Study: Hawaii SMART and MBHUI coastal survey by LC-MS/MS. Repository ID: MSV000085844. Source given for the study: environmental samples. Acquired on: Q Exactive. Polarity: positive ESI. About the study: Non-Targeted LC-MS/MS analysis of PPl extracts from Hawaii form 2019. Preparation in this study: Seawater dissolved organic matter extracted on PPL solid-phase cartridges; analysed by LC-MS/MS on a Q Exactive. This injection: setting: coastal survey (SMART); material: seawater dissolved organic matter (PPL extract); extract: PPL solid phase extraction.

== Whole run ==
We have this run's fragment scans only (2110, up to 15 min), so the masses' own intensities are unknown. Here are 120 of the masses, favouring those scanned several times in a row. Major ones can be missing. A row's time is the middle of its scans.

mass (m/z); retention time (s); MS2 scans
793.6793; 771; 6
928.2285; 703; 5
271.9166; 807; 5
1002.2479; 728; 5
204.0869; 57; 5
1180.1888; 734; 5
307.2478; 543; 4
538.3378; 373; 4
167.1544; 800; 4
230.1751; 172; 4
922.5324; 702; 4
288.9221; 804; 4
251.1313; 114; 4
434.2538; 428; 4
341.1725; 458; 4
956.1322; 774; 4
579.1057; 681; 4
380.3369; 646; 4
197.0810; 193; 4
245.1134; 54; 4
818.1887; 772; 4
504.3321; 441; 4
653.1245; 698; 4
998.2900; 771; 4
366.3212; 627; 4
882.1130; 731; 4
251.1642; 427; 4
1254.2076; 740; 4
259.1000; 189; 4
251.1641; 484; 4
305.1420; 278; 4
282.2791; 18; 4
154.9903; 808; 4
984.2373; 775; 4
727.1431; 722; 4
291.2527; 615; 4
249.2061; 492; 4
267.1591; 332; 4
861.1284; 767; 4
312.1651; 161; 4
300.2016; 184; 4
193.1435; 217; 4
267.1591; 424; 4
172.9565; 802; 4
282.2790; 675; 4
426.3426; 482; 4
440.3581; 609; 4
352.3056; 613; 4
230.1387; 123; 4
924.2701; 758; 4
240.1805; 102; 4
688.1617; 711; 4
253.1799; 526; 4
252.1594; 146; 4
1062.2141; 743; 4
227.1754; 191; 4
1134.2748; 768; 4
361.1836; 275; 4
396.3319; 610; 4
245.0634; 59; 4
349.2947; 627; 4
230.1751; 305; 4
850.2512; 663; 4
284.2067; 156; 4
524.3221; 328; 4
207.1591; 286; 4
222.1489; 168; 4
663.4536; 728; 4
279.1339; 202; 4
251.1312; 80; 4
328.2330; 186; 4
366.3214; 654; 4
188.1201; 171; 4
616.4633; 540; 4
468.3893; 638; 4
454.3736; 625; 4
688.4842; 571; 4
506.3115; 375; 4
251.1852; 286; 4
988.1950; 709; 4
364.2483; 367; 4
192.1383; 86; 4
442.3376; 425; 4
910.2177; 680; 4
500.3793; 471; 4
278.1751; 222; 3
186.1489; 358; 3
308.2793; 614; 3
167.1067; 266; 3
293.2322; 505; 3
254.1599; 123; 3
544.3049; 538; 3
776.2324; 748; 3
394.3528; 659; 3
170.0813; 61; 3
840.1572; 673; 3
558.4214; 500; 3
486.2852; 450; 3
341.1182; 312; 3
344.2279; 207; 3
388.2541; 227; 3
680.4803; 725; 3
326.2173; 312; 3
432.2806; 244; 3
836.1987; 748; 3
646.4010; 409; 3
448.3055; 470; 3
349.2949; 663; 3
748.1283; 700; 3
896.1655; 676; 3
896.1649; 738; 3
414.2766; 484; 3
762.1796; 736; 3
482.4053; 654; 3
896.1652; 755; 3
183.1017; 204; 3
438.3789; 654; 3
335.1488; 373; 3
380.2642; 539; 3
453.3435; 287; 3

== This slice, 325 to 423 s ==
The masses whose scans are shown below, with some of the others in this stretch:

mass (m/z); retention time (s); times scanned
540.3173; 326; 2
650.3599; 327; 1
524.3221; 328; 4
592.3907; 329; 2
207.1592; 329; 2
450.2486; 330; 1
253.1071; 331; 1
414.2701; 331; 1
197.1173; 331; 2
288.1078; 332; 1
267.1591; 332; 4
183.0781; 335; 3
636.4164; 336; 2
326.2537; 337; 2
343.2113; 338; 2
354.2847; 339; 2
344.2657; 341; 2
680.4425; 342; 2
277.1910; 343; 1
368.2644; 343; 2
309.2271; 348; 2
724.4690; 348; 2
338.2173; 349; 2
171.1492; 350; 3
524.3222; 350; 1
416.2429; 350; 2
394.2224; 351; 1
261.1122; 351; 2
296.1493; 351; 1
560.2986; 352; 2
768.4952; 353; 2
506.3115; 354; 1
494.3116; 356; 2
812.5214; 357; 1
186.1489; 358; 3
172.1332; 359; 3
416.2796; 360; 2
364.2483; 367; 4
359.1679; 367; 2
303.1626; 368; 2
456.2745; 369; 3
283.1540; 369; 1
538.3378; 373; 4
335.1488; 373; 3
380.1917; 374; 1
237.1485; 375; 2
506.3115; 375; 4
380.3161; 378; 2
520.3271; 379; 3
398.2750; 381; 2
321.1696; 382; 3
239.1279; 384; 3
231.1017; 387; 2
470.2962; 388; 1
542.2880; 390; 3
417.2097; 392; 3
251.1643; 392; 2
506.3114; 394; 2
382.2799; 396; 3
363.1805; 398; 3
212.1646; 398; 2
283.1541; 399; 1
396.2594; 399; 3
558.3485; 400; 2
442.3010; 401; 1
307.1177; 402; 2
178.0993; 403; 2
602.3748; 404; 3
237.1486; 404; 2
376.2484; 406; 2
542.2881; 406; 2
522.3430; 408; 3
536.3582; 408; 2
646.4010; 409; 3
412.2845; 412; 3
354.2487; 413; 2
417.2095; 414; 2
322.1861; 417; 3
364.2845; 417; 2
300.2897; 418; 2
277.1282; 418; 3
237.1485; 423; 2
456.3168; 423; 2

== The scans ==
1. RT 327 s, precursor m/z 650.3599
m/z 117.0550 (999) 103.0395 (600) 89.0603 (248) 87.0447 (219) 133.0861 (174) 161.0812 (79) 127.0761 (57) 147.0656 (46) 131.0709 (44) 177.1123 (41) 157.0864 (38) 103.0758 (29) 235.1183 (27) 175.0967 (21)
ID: [M+NH4]+ of C27H52O16; best candidate, uncertain: COC(=O)COCCOCCOCCOCCOCCOCCOCCOCCOCCOCCOCCOCC(=O)O. Confidence 0.70. Class: Carboxylic acids and derivatives.
Candidates for C27H52O16 [M+NH4]+, with the chance of each:
COC(=O)COCCOCCOCCOCCOCCOCCOCCOCCOCCOCCOCCOCC(=O)O (0.70)
something else (0.30)
Annotated peaks:
87.0447 = C4H7O2+
89.0603 = C4H9O2+
103.0395 = C4H7O3+
117.0550 = C5H9O3+
127.0761 = C7H11O2+
131.0709 = C6H11O3+
133.0861 = C6H13O3+
147.0656 = C6H11O4+
161.0812 = C7H13O4+
177.1123 = C8H17O4+

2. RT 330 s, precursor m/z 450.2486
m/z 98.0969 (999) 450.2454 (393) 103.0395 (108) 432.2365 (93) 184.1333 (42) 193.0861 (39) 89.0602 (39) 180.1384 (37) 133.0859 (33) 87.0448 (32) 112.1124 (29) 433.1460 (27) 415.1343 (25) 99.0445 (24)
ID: Ion C24H36NO7+, likely [M+H]+ of C24H35NO7; structure open. Confidence 0.93.
Annotated peaks:
98.0969 = C6H12N+
103.0395 = C4H7O3+
184.1333 = C10H18NO2+
450.2454 = precursor

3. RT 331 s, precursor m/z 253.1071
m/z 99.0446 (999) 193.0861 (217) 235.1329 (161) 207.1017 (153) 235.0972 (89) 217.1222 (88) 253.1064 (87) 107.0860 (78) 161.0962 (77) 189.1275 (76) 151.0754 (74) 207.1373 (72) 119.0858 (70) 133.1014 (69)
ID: Composition C13H17O5+; not identified further. Confidence 0.99.
Annotated peaks:
99.0446 = C5H7O2+
107.0860 = C8H11+
119.0858 = C9H11+
133.1014 = C10H13+
151.0754 = C9H11O2+
161.0962 = C11H13O+ (C2H4O4 lost)
193.0861 = C11H13O3+ (C2H4O2 lost)
207.1017 = C12H15O3+ (CH2O2 lost)
235.0972 = C13H15O4+ (H2O lost)
253.1064 = precursor

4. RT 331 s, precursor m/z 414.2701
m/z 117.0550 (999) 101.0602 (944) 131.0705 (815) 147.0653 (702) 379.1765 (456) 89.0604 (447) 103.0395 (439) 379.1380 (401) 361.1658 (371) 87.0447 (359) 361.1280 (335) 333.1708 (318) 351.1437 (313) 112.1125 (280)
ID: Composition C18H40NO9+; not identified further. Confidence 0.94. Class: Carboxylic acids and derivatives.
Annotated peaks:
87.0447 = C4H7O2+
89.0604 = C4H9O2+
101.0602 = C5H9O2+
103.0395 = C4H7O3+
117.0550 = C5H9O3+
131.0705 = C6H11O3+
147.0653 = C6H11O4+

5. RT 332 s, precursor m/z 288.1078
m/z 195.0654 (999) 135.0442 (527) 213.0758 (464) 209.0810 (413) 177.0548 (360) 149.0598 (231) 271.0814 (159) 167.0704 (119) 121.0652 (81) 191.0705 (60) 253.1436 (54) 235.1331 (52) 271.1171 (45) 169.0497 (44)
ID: Ion C12H18NO7+, likely [M+NH4]+ of C12H14O7; structure open. Confidence 0.75.
Annotated peaks:
121.0652 = C8H9O+
135.0442 = C8H7O2+
149.0598 = C9H9O2+
167.0704 = C9H11O3+
169.0497 = C8H9O4+
177.0548 = C10H9O3+
191.0705 = C11H11O3+
195.0654 = C10H11O4+ (C2H7NO3 lost)
209.0810 = C11H13O4+ (CH5NO3 lost)
213.0758 = C10H13O5+ (C2H5NO2 lost)
271.0814 = C12H15O7+ (NH3 lost)

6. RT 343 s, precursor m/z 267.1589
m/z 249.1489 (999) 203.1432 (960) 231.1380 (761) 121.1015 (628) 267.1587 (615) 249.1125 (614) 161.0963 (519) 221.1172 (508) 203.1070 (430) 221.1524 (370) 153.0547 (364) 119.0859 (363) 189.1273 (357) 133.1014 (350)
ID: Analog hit: Damsin | C=C1C(=O)OC2C1CCC(C)C1CCC(=O)C12C | [M+H]+ | delta +18.0106 | +H2O. Ion formula C15H23O4+. Treat the relationship as a lead only.
Annotated peaks:
119.0859 = C9H11+
121.1015 = C9H13+
133.1014 = C10H13+
161.0963 = C11H13O+
189.1273 = C13H17O+ (C2H6O3 lost)
203.1432 = C14H19O+ (CH2O2 + H2O lost)
231.1380 = C15H19O2+ (2 H2O lost)
249.1489 = C15H21O3+ (H2O lost)
267.1587 = precursor

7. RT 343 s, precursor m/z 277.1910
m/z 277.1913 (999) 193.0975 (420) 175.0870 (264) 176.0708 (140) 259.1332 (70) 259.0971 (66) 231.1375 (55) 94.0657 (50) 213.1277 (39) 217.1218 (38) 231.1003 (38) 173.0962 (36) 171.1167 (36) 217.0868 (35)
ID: Ion C16H25N2O2+, likely [M+H]+ of C16H24N2O2; structure open. Confidence 0.75.
Annotated peaks:
94.0657 = C6H8N+
171.1167 = C13H15+
173.0962 = C12H13O+
175.0870 = C10H11N2O+
176.0708 = C10H10NO2+
193.0975 = C10H13N2O2+ (C6H12 lost)
213.1277 = C15H17O+
217.1218 = C14H17O2+ (C2H8N2 lost)
231.1375 = C15H19O2+ (CH6N2 lost)
277.1913 = precursor

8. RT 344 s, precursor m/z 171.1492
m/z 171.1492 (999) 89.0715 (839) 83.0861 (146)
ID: Ion C9H19N2O+, likely [M+H]+ of C9H18N2O; structure open. Confidence 0.93.
Candidates for C9H18N2O [M+H]+, with the chance of each:
2-amino-N-cyclohexylpropanamide, CC(N)C(=O)NC1CCCCC1 (0.08)
2-(methylamino)-N-(1-methylcyclopentyl)acetamide, CNCC(=O)NC1(C)CCCC1 (0.04)
1-Cyclohexyl-3-ethylurea, CCNC(=O)NC1CCCCC1 (0.04)
something else (0.84)
Annotated peaks:
83.0861 = C6H11+ (C3H8N2O lost)
89.0715 = C3H9N2O+ (C6H10 lost)
171.1492 = precursor

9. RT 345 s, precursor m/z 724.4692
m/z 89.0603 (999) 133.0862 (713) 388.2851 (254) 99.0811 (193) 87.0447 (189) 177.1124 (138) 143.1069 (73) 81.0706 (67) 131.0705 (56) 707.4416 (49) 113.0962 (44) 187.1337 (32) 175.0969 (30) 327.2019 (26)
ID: Composition C32H70NO16+; not identified further. Confidence 0.98. Class: Organooxygen compounds.
Annotated peaks:
81.0706 = C6H9+
87.0447 = C4H7O2+
89.0603 = C4H9O2+
99.0811 = C6H11O+
113.0962 = C7H13O+
131.0705 = C6H11O3+
133.0862 = C6H13O3+
143.1069 = C8H15O2+
177.1124 = C8H17O4+
388.2851 = C24H38NO3+

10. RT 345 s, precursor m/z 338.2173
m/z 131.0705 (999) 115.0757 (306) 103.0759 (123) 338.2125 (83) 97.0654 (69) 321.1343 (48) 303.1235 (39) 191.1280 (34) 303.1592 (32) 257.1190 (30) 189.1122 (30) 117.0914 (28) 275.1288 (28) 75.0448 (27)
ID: Ion C15H32NO7+, likely [M+NH4]+ of C15H28O7; structure open. Confidence 0.92.
Annotated peaks:
97.0654 = C6H9O+
103.0759 = C5H11O2+
115.0757 = C6H11O2+
131.0705 = C6H11O3+

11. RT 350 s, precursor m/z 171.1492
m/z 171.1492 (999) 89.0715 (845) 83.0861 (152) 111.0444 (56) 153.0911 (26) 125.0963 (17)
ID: Ion C9H19N2O+, likely [M+H]+ of C9H18N2O; structure open. Confidence 0.95.
Candidates for C9H18N2O [M+H]+, with the chance of each:
3-Cyclohexyl-1,1-dimethylurea, CN(C)C(=O)NC1CCCCC1 (0.10)
something else (0.90)
Annotated peaks:
83.0861 = C6H11+ (C3H8N2O lost)
89.0715 = C3H9N2O+ (C6H10 lost)
171.1492 = precursor

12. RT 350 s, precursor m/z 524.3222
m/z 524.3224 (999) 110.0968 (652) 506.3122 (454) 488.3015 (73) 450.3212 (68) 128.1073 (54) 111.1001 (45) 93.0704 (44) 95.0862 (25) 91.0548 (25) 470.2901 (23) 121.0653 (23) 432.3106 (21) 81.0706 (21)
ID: Composition C28H46NO8+; not identified further. Confidence 0.99.
Annotated peaks:
93.0704 = C7H9+
110.0968 = C7H12N+
128.1073 = C7H14NO+
450.3212 = C26H44NO5+ (C2H2O3 lost)
488.3015 = C28H42NO6+ (2 H2O lost)
506.3122 = C28H44NO7+ (H2O lost)
524.3224 = precursor

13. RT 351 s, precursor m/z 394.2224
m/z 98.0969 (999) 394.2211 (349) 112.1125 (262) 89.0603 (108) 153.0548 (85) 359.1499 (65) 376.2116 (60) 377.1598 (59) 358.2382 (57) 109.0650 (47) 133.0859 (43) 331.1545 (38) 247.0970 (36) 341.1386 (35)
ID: Composition C21H32NO6+; not identified further. Confidence 0.99.
Annotated peaks:
98.0969 = C6H12N+
109.0650 = C7H9O+
112.1125 = C7H14N+
153.0548 = C8H9O3+
376.2116 = C21H30NO5+ (H2O lost)
394.2211 = precursor

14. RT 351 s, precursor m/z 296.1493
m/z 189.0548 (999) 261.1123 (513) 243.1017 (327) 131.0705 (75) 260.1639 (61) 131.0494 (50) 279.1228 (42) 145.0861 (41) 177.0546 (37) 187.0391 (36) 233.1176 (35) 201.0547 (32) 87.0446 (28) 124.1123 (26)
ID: Tentative: Meranzin (C15H18O5, [M+NH4]+), COc1ccc2ccc(=O)oc2c1CC(O)C(C)(C)O, or a close isomer. Belongs to Coumarins and derivatives.
Annotated peaks:
177.0546 = C10H9O3+
201.0547 = C12H9O3+
243.1017 = C15H15O3+ (2 H2O + NH3 lost)
261.1123 = C15H17O4+ (H2O + NH3 lost)
279.1228 = C15H19O5+ (NH3 lost)

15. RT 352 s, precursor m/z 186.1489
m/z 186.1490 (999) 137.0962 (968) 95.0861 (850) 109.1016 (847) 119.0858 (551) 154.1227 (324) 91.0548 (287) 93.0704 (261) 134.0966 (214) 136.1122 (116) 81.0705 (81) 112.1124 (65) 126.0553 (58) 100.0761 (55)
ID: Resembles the [M+H]+ spectrum of gabapentin (NCC1(CC(=O)O)CCCCC1, m/z 172.1332); the precursor differs by +CH2. Formula C10H19NO2, [M+H]+. The scaffold is a hypothesis.
Annotated peaks:
81.0705 = C6H9+
91.0548 = C7H7+
93.0704 = C7H9+
95.0861 = C7H11+ (C3H9NO2 lost)
109.1016 = C8H13+ (C2H7NO2 lost)
112.1124 = C7H14N+ (C3H6O2 lost)
119.0858 = C9H11+
136.1122 = C9H14N+
137.0962 = C9H13O+
154.1227 = C9H16NO+ (CH4O lost)
186.1490 = precursor

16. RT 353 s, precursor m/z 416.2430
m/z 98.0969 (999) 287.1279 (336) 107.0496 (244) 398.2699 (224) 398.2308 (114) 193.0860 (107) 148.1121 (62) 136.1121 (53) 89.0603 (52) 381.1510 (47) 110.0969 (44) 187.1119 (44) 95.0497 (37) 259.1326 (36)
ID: Ion C24H34NO5+, likely [M+H]+ of C24H33NO5; structure open. Confidence 0.71.
Annotated peaks:
98.0969 = C6H12N+
107.0496 = C7H7O+
110.0969 = C7H12N+
136.1121 = C9H14N+
148.1121 = C10H14N+
187.1119 = C13H15O+
193.0860 = C11H13O3+
287.1279 = C17H19O4+

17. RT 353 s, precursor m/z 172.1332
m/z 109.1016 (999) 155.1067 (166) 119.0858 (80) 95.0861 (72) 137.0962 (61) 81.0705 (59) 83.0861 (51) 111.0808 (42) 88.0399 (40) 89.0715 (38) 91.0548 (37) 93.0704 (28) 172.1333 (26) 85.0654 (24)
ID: Ion C9H18NO2+, likely [M+NH4]+ of C9H14O2; structure open. Confidence 0.83.
Annotated peaks:
81.0705 = C6H9+ (C3H9NO2 lost)
83.0861 = C6H11+ (C3H7NO2 lost)
95.0861 = C7H11+ (C2H7NO2 lost)
109.1016 = C8H13+ (CH5NO2 lost)
111.0808 = C7H11O+ (C2H7NO lost)
119.0858 = C9H11+ (2 H2O + NH3 lost)
137.0962 = C9H13O+ (H2O + NH3 lost)
155.1067 = C9H15O2+ (NH3 lost)
172.1333 = precursor

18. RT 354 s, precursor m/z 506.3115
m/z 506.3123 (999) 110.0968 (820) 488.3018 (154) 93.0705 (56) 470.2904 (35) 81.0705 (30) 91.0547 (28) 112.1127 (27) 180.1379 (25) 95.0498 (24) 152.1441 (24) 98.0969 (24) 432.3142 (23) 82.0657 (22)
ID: Best ion formula, uncertain: C28H44NO7+. Confidence 0.86.
Annotated peaks:
93.0705 = C7H9+
110.0968 = C7H12N+
470.2904 = C28H40NO5+ (2 H2O lost)
488.3018 = C28H42NO6+ (H2O lost)
506.3123 = precursor

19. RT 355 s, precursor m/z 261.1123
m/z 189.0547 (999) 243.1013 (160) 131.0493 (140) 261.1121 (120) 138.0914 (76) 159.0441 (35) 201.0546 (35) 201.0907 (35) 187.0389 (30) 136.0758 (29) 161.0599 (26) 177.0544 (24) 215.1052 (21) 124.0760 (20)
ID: Appears at about the same time as scan 14, and the two masses fit one molecule, C15H18O5, as [M+NH4]+ there and [M+H-H2O]+ here. The ion is then C15H17O4+.
Annotated peaks:
131.0493 = C9H7O+
189.0547 = C11H9O3+ (C4H8O lost)
243.1013 = C15H15O3+ (H2O lost)
261.1121 = precursor

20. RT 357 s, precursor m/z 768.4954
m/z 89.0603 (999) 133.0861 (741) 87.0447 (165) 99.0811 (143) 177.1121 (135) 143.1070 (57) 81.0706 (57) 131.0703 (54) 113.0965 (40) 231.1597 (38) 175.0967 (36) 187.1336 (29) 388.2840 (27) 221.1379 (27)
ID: Ion C34H74NO17+, likely [M+NH4]+ of C34H70O17; structure open. Confidence 0.92. Class: Organooxygen compounds.
Candidates for C34H70O17 [M+NH4]+, with the chance of each:
CCC(CO)(COCCOCCOCCOCCOCCOCCOCCO)COCCOCCOCCOCCOCCOCCOCCO (in silico) (0.07)
CCC(COCCOCCOCCOCCO)(COCCOCCOCCOCCOCCO)COCCOCCOCCOCCOCCO (in silico) (0.04)
something else (0.89)
Annotated peaks:
81.0706 = C6H9+
87.0447 = C4H7O2+
89.0603 = C4H9O2+
99.0811 = C6H11O+
113.0965 = C7H13O+
131.0703 = C6H11O3+
133.0861 = C6H13O3+
143.1070 = C8H15O2+
177.1121 = C8H17O4+

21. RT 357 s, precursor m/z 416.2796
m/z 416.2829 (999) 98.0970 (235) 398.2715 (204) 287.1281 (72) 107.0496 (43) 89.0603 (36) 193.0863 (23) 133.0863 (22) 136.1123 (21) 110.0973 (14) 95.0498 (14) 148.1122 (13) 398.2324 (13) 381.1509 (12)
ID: Composition C25H38NO4+; not identified further. Confidence 0.98.
Annotated peaks:
95.0498 = C6H7O+
98.0970 = C6H12N+
107.0496 = C7H7O+
110.0973 = C7H12N+
136.1123 = C9H14N+
148.1122 = C10H14N+
193.0863 = C11H13O3+
287.1281 = C17H19O4+
416.2829 = precursor

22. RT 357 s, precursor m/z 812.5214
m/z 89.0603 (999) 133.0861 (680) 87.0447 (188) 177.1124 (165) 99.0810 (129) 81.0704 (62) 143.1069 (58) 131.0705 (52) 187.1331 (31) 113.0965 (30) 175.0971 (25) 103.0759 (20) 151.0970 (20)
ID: Ion C36H78NO18+, likely [M+NH4]+ of C36H74O18; structure open. Confidence 0.91. Class: Organooxygen compounds.
Annotated peaks:
81.0704 = C6H9+
87.0447 = C4H7O2+
89.0603 = C4H9O2+
99.0810 = C6H11O+
131.0705 = C6H11O3+
133.0861 = C6H13O3+
143.1069 = C8H15O2+
177.1124 = C8H17O4+

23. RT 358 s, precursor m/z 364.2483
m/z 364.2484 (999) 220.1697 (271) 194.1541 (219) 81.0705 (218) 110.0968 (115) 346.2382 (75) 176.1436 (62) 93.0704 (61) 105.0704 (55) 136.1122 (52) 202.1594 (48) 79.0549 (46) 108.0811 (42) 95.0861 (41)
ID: Composition C21H34NO4+; not identified further. Confidence 0.99.
Annotated peaks:
79.0549 = C6H7+
81.0705 = C6H9+
93.0704 = C7H9+
95.0861 = C7H11+
105.0704 = C8H9+
108.0811 = C7H10N+
110.0968 = C7H12N+
136.1122 = C9H14N+
176.1436 = C12H18N+
194.1541 = C12H20NO+
202.1594 = C14H20N+
220.1697 = C14H22NO+
346.2382 = C21H32NO3+ (H2O lost)
364.2484 = precursor

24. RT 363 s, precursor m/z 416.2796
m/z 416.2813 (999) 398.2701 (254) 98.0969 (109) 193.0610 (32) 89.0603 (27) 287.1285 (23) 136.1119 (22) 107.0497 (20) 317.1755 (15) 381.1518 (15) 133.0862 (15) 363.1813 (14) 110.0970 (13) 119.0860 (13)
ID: Ion C25H38NO4+, likely [M+H]+ of C25H37NO4; structure open. Confidence 0.82.
Annotated peaks:
98.0969 = C6H12N+
107.0497 = C7H7O+
110.0970 = C7H12N+
119.0860 = C9H11+
136.1119 = C9H14N+
287.1285 = C17H19O4+
317.1755 = C19H25O4+ (C6H13N lost)
398.2701 = C25H36NO3+ (H2O lost)
416.2813 = precursor

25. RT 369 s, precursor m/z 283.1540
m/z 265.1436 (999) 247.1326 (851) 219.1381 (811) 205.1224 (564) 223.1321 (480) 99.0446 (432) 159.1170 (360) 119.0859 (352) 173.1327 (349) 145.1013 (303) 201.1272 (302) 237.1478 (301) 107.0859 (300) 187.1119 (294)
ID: Composition C15H23O5+; not identified further. Confidence 1.00.
Annotated peaks:
99.0446 = C5H7O2+
107.0859 = C8H11+
119.0859 = C9H11+
145.1013 = C11H13+
159.1170 = C12H15+
173.1327 = C13H17+
187.1119 = C13H15O+
201.1272 = C14H17O+
205.1224 = C13H17O2+ (C2H6O3 lost)
219.1381 = C14H19O2+ (CH2O2 + H2O lost)
247.1326 = C15H19O3+ (2 H2O lost)
265.1436 = C15H21O4+ (H2O lost)

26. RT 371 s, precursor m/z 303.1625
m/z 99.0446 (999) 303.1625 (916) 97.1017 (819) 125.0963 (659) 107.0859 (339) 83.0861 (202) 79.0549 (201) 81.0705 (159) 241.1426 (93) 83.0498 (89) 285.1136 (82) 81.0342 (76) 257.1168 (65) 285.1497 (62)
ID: Best ion formula, uncertain: C15H27O4S+. Confidence 0.57.
Annotated peaks:
79.0549 = C6H7+
81.0342 = C5H5O+
81.0705 = C6H9+
83.0498 = C5H7O+
83.0861 = C6H11+
97.1017 = C7H13+
99.0446 = C5H7O2+
107.0859 = C8H11+
125.0963 = C8H13O+
303.1625 = precursor

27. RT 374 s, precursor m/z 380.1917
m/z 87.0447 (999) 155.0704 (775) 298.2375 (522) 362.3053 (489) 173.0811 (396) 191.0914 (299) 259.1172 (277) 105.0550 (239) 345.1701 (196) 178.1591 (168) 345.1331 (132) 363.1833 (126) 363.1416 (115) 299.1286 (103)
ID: Ion C16H30NO9+, likely [M+NH4]+ of C16H26O9; structure open. Confidence 1.00. Class: Carboxylic acids and derivatives.
Candidates for C16H26O9 [M+NH4]+, with the chance of each:
CC(O)CC(=O)OC(C)CC(=O)OC(C)CC(=O)OC(C)CC(=O)O (0.50)
something else (0.50)
Annotated peaks:
87.0447 = C4H7O2+
105.0550 = C4H9O3+
155.0704 = C8H11O3+
173.0811 = C8H13O4+
178.1591 = C12H20N+
191.0914 = C8H15O5+

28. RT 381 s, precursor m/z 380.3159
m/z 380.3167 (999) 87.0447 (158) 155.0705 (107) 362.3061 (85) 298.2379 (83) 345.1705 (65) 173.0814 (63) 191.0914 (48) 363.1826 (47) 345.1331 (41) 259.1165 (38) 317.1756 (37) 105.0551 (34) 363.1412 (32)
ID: Composition C23H42NO3+; not identified further. Confidence 0.95.
Annotated peaks:
87.0447 = C4H7O2+
105.0551 = C4H9O3+
155.0705 = C8H11O3+
298.2379 = C17H32NO3+ (C6H10 lost)
362.3061 = C23H40NO2+ (H2O lost)
380.3167 = precursor

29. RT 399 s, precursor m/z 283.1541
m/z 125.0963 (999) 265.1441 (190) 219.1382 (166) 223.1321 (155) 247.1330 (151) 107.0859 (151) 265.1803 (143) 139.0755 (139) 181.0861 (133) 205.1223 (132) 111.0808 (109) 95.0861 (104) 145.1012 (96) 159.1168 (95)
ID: Ion C15H23O5+, likely [M+H]+ of C15H22O5; structure open. Confidence 0.77.
Annotated peaks:
95.0861 = C7H11+
107.0859 = C8H11+
111.0808 = C7H11O+
125.0963 = C8H13O+
139.0755 = C8H11O2+
145.1012 = C11H13+
159.1168 = C12H15+
181.0861 = C10H13O3+
205.1223 = C13H17O2+ (C2H6O3 lost)
219.1382 = C14H19O2+ (CH2O2 + H2O lost)
247.1330 = C15H19O3+ (2 H2O lost)
265.1441 = C15H21O4+ (H2O lost)

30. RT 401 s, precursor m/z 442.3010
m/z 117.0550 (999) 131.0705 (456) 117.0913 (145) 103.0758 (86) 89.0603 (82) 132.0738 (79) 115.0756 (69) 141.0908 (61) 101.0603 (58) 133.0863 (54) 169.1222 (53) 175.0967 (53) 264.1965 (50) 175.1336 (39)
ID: Ion C20H44NO9+, likely [M+NH4]+ of C20H40O9; structure open. Confidence 0.90.
Annotated peaks:
89.0603 = C4H9O2+
101.0603 = C5H9O2+
103.0758 = C5H11O2+
115.0756 = C6H11O2+
117.0550 = C5H9O3+
117.0913 = C6H13O2+
131.0705 = C6H11O3+
133.0863 = C6H13O3+
141.0908 = C8H13O2+
169.1222 = C10H17O2+
175.0967 = C8H15O4+

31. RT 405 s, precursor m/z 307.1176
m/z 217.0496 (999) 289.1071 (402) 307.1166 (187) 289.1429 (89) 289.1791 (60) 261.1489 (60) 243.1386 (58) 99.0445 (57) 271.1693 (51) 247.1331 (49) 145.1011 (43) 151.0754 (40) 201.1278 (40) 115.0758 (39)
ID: Best ion formula, uncertain: C16H19O6+. Possibly formed in the source. Confidence 0.53.
Annotated peaks:
99.0445 = C5H7O2+
145.1011 = C11H13+
151.0754 = C9H11O2+
201.1278 = C14H17O+
217.0496 = C12H9O4+ (C4H10O2 lost)
289.1071 = C16H17O5+ (H2O lost)
307.1166 = precursor

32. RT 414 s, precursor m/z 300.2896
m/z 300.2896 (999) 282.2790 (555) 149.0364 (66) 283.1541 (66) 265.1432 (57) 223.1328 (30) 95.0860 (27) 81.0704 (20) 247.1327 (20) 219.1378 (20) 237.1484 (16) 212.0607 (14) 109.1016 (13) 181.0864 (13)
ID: Composition C18H38NO2+; not identified further. Confidence 1.00.
Annotated peaks:
95.0860 = C7H11+
282.2790 = C18H36NO+ (H2O lost)
300.2896 = precursor

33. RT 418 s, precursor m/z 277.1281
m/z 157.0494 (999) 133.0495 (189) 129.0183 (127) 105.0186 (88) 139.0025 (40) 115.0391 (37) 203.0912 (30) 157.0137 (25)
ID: Triethyl citrate, C12H20O7, [M+H]+, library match (level 2). SMILES CCOC(=O)CC(O)(CC(=O)OCC)C(=O)OCC. (Organic acids and derivatives / Carboxylic acids and derivatives).
Annotated peaks:
105.0186 = C3H5O4+
115.0391 = C5H7O3+
129.0183 = C5H5O4+
133.0495 = C5H9O4+
157.0494 = C7H9O4+
203.0912 = C9H15O5+ (C3H6O2 lost)

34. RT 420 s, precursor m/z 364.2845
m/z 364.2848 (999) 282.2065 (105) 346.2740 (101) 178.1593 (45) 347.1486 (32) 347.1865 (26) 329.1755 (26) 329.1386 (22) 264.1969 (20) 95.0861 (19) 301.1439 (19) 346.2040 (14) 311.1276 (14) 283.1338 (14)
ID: Composition C22H38NO3+; not identified further. Confidence 0.99.
Annotated peaks:
95.0861 = C7H11+
178.1593 = C12H20N+
264.1969 = C16H26NO2+
282.2065 = C16H28NO3+ (C6H10 lost)
346.2740 = C22H36NO2+ (H2O lost)
364.2848 = precursor

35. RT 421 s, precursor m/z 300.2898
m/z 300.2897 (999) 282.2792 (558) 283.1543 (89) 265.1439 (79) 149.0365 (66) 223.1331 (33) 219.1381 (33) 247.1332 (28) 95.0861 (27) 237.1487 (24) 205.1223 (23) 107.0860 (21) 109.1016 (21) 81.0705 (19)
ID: Composition C18H38NO2+; not identified further. Confidence 1.00.
Annotated peaks:
95.0861 = C7H11+
282.2792 = C18H36NO+ (H2O lost)
300.2897 = precursor

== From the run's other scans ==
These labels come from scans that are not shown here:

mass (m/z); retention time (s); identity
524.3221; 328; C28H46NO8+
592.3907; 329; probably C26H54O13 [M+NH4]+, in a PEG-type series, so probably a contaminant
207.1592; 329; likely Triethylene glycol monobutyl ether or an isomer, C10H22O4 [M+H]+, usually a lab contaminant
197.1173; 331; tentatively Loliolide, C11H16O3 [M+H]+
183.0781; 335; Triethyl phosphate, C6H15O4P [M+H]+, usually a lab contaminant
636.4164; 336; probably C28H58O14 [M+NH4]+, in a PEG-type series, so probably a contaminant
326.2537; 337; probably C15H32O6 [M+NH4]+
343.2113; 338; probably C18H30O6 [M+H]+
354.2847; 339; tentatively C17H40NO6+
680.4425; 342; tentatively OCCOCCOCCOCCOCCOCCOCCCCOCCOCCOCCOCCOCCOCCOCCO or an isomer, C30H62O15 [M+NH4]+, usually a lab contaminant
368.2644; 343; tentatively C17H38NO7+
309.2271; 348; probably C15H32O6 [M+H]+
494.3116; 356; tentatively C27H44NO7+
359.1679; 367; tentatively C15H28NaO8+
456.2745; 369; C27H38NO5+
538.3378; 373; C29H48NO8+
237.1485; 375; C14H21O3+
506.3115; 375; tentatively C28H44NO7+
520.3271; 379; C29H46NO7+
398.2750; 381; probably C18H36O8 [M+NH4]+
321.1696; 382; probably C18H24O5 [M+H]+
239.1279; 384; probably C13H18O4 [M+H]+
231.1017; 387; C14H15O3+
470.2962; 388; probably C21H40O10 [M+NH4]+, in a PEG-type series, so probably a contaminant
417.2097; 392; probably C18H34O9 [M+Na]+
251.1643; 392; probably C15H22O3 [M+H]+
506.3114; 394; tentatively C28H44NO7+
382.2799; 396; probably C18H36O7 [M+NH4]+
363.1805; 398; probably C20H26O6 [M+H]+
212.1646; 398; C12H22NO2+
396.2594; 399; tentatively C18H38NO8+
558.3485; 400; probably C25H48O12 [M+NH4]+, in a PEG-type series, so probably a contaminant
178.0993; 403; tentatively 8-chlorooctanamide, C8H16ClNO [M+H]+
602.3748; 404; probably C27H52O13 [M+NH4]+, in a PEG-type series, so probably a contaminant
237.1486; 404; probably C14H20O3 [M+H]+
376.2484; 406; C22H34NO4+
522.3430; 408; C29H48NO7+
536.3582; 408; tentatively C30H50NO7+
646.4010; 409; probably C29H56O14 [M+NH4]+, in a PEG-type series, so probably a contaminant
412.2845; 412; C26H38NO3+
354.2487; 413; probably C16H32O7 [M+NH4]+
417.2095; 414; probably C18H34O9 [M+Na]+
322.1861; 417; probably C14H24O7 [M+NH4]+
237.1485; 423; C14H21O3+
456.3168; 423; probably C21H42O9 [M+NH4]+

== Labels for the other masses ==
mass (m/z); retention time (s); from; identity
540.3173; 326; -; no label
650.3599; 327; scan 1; tentatively COC(=O)COCCOCCOCCOCCOCCOCCOCCOCCOCCOCCOCCOCC(=O)O, C27H52O16 [M+NH4]+, usually a lab contaminant
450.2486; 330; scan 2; probably C24H35NO7 [M+H]+
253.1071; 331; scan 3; C13H17O5+
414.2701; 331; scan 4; C18H40NO9+
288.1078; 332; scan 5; probably C12H14O7 [M+NH4]+
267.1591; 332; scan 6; C15H23O4+
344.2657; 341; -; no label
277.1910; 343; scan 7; probably C16H24N2O2 [M+H]+
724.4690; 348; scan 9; C32H70NO16+, in a PEG-type series, so probably a contaminant
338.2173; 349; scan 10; probably C15H28O7 [M+NH4]+
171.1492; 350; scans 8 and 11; probably C9H18N2O [M+H]+
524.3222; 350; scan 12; C28H46NO8+
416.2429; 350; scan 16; probably C24H33NO5 [M+H]+
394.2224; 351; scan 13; C21H32NO6+
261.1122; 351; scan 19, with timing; probably [M+H-H2O]+ of the molecule that gives 296.1493 (tentatively Meranzin or an isomer)
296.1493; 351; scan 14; tentatively Meranzin or an isomer, C15H18O5 [M+NH4]+
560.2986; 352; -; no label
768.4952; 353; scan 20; probably C34H70O17 [M+NH4]+, in a PEG-type series, so probably a contaminant
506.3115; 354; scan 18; tentatively C28H44NO7+
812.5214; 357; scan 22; probably C36H74O18 [M+NH4]+, in a PEG-type series, so probably a contaminant
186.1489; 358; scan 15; probably C10H19NO2 [M+H]+
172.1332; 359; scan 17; probably C9H14O2 [M+NH4]+
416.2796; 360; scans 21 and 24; probably C25H37NO4 [M+H]+
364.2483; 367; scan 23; C21H34NO4+
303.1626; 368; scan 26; tentatively C15H27O4S+
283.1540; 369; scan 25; C15H23O5+
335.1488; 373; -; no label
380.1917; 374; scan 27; probably C16H26O9 [M+NH4]+
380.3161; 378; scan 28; C23H42NO3+
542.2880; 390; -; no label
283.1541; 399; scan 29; probably C15H22O5 [M+H]+
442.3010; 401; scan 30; probably C20H40O9 [M+NH4]+
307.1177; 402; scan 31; tentatively C16H19O6+
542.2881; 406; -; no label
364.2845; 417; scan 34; C22H38NO3+
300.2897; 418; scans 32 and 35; C18H38NO2+
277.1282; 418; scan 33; putatively Triethyl citrate, C12H20O7 [M+H]+, usually a lab contaminant

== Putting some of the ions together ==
- At 351 s, 2 masses probably come from one molecule, tentatively Meranzin or an isomer (C15H18O5): 296.1493 [M+NH4]+ and 261.1122 [M+H-H2O]+.